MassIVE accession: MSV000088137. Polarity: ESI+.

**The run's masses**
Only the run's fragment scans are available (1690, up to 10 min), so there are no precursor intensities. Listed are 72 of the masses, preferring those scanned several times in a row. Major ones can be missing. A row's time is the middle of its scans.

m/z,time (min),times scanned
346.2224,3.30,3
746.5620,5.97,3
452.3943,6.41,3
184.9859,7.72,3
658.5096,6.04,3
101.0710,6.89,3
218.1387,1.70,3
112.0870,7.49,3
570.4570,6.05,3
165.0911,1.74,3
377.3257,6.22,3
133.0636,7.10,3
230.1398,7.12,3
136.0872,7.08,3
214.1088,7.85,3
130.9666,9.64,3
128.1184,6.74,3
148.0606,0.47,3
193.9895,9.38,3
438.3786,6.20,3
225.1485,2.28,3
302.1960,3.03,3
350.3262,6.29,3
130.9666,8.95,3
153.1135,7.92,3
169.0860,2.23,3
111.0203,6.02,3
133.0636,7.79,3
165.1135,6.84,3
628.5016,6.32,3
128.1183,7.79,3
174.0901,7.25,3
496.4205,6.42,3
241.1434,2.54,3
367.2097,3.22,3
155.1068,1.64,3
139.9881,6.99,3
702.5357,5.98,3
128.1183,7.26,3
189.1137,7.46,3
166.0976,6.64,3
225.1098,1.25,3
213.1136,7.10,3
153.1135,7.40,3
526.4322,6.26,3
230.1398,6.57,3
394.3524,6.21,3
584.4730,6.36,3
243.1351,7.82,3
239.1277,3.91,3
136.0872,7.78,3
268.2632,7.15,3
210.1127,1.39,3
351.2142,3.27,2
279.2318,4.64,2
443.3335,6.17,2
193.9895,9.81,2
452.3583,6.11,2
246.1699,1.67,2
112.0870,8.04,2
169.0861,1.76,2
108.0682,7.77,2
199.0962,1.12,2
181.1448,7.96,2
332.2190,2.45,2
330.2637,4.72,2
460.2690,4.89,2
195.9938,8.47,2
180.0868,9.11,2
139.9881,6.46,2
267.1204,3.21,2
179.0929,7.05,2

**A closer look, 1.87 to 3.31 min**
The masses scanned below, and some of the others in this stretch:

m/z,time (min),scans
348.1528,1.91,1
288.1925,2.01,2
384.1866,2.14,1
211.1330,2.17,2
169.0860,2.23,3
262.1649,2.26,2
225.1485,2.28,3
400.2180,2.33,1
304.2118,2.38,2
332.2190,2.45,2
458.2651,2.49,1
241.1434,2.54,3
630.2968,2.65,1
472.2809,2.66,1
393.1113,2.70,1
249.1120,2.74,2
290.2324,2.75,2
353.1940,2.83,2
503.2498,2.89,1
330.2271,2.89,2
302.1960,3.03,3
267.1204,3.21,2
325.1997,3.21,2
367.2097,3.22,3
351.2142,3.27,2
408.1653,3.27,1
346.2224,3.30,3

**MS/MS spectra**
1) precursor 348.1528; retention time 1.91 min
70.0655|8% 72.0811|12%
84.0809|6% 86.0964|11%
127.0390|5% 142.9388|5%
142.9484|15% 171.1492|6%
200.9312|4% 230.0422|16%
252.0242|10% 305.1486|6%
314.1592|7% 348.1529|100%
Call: Composition C15H23N3NaO5+; not identified further. Another ion of the same compound would help confirm this. Estimated probability 0.97.
Assigned peaks: 70.0655 C4H8N+; 72.0811 C4H10N+; 84.0809 C5H10N+; 86.0964 C5H12N+; 127.0390 C6H7O3+; 171.1492 C9H19N2O+; 230.0422 C10H9NNaO4+; 348.1529 C15H23N3NaO5+ (precursor)

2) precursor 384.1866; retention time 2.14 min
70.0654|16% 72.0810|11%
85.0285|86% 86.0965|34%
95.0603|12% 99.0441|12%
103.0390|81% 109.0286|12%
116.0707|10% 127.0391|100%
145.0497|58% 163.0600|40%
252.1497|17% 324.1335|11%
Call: Composition C15H30NO10+; not identified further. Estimated probability 1.00.
Assigned peaks: 85.0285 C4H5O2+; 99.0441 C5H7O2+; 103.0390 C4H7O3+; 109.0286 C6H5O2+; 127.0391 C6H7O3+; 145.0497 C6H9O4+; 163.0600 C6H11O5+

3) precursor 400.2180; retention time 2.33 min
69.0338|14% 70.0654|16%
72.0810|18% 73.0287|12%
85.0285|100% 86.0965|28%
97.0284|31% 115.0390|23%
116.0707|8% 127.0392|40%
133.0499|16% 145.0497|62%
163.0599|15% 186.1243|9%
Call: Composition C16H34NO10+; not identified further. Estimated probability 1.00. Likely class: Fatty Acyls.
Assigned peaks: 69.0338 C4H5O+; 73.0287 C3H5O2+; 85.0285 C4H5O2+; 97.0284 C5H5O2+; 115.0390 C5H7O3+; 127.0392 C6H7O3+; 133.0499 C5H9O4+; 145.0497 C6H9O4+; 163.0599 C6H11O5+

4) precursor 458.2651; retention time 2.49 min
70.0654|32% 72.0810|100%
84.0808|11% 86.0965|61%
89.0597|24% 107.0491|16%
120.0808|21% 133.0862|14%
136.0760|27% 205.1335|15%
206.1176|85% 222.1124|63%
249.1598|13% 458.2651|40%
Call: C25H36N3O5+; most likely C25H35N3O5 as [M+H]+. No structure assigned. Estimated probability 0.94. Likely class: Phenols.
Assigned peaks: 70.0654 C4H8N+; 72.0810 C4H10N+; 84.0808 C5H10N+; 86.0965 C5H12N+; 107.0491 C7H7O+; 120.0808 C8H10N+; 136.0760 C8H10NO+; 205.1335 C12H17N2O+; 206.1176 C12H16NO2+; 222.1124 C12H16NO3+; 249.1598 C14H21N2O2+; 458.2651 C25H36N3O5+ (precursor)
Candidates for C25H35N3O5 [M+H]+, with the chance of each: NCCCCN(CCCNC(=O)CCc1ccc(O)cc1)C(=O)CCc1ccc(O)c(O)c1 (in silico), p=0.10; NCCCCN(CCCNC(=O)CCc1ccc(O)c(O)c1)C(=O)CCc1ccc(O)cc1 (in silico), p=0.06; not listed, p=0.84

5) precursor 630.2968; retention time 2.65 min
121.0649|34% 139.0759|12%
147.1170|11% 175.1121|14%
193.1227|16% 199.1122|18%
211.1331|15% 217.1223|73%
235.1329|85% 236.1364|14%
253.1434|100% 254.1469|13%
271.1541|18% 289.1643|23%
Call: C26H48NO16+; most likely C26H44O16 as [M+NH4]+. No structure assigned. Estimated probability 0.99.
Assigned peaks: 121.0649 C8H9O+; 139.0759 C8H11O2+; 147.1170 C11H15+; 175.1121 C12H15O+; 193.1227 C12H17O2+; 199.1122 C14H15O+; 211.1331 C12H19O3+; 217.1223 C14H17O2+; 235.1329 C14H19O3+; 253.1434 C14H21O4+; 271.1541 C14H23O5+; 289.1643 C14H25O6+
Candidates for C26H44O16 [M+NH4]+, with the chance of each: CC(CC=CCC(C)C(CC(=O)O)OC1OC(CO)C(O)C(O)C1O)C(CC(=O)O)OC1OC(CO)C(O)C(O)C1O, p=0.17; not listed, p=0.83

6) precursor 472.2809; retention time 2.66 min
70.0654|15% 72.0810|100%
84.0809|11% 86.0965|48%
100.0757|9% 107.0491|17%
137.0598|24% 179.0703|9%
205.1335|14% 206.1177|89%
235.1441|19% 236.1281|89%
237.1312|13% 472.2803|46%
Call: C26H38N3O5+; most likely C26H37N3O5 as [M+H]+. No structure assigned. Estimated probability 0.93. Likely class: Phenols.
Assigned peaks: 70.0654 C4H8N+; 72.0810 C4H10N+; 84.0809 C5H10N+; 86.0965 C5H12N+; 100.0757 C5H10NO+; 107.0491 C7H7O+; 137.0598 C8H9O2+; 179.0703 C10H11O3+; 205.1335 C12H17N2O+; 206.1177 C12H16NO2+; 235.1441 C13H19N2O2+; 236.1281 C13H18NO3+; 472.2803 C26H38N3O5+ (precursor)
Candidates for C26H37N3O5 [M+H]+, with the chance of each: COc1cc(CCC(=O)NCCCN(CCCCN)C(=O)CCc2ccc(O)cc2)ccc1O (in silico), p=0.12; COc1cc(CCC(=O)N(CCCCN)CCCNC(=O)CCc2ccc(O)cc2)ccc1O (in silico), p=0.05; not listed, p=0.83

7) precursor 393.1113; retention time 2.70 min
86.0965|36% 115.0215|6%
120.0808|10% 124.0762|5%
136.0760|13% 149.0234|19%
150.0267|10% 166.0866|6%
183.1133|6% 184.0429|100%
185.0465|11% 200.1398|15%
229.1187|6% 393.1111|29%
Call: Tentative composition C18H21N2O6S+. Estimated probability 0.68.
Assigned peaks: 86.0965 C5H12N+; 115.0215 C5H7OS+; 120.0808 C8H10N+; 124.0762 C7H10NO+; 136.0760 C8H10NO+; 149.0234 C8H5O3+; 166.0866 C9H12NO2+; 183.1133 C9H15N2O2+; 184.0429 C8H10NO2S+; 229.1187 C10H17N2O4+; 393.1111 C18H21N2O6S+ (precursor)

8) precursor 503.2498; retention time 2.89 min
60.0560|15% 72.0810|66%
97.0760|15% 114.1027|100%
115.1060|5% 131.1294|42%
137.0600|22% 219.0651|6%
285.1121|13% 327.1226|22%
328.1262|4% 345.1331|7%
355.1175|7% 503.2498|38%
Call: C25H35N4O7+; most likely C25H34N4O7 as [M+H]+. No structure assigned. Estimated probability 0.95.
Assigned peaks: 72.0810 C4H10N+; 97.0760 C5H9N2+; 114.1027 C5H12N3+; 131.1294 C5H15N4+; 137.0600 C8H9O2+; 219.0651 C12H11O4+; 285.1121 C17H17O4+; 327.1226 C19H19O5+; 345.1331 C19H21O6+; 355.1175 C20H19O6+; 503.2498 C25H35N4O7+ (precursor)

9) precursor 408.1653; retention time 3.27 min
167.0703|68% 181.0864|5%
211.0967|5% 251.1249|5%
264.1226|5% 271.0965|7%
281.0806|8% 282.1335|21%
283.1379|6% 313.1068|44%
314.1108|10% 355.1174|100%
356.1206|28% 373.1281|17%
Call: Composition C20H26NO8+; not identified further. Estimated probability 0.99.
Assigned peaks: 167.0703 C9H11O3+; 181.0864 C10H13O3+; 211.0967 C11H15O4+; 264.1226 C14H18NO4+; 271.0965 C16H15O4+; 281.0806 C17H13O4+; 282.1335 C14H20NO5+; 313.1068 C18H17O5+; 355.1174 C20H19O6+ loss of 2 H2O + NH3; 373.1281 C20H21O7+ loss of H2O + NH3

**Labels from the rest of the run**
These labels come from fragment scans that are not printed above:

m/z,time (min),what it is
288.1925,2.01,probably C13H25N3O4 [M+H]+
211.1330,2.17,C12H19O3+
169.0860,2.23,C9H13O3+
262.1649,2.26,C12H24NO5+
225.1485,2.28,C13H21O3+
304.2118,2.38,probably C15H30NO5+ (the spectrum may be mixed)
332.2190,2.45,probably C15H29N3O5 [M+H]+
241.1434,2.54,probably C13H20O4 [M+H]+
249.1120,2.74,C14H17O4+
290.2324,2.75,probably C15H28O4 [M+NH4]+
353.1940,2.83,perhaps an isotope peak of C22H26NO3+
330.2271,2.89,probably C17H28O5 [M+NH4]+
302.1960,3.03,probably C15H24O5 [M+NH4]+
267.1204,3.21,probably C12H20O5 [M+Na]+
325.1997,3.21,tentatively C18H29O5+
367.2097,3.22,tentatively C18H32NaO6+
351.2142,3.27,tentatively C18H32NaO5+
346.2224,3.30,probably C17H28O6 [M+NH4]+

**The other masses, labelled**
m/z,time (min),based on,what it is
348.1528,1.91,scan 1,probably C15H23N3NaO5+
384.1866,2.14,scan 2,C15H30NO10+
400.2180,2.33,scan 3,C16H34NO10+
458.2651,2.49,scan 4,probably C25H35N3O5 [M+H]+
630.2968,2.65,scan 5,probably C26H44O16 [M+NH4]+
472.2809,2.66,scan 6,probably C26H37N3O5 [M+H]+
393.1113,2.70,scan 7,tentatively C18H21N2O6S+
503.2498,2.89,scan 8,probably C25H34N4O7 [M+H]+
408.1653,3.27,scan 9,C20H26NO8+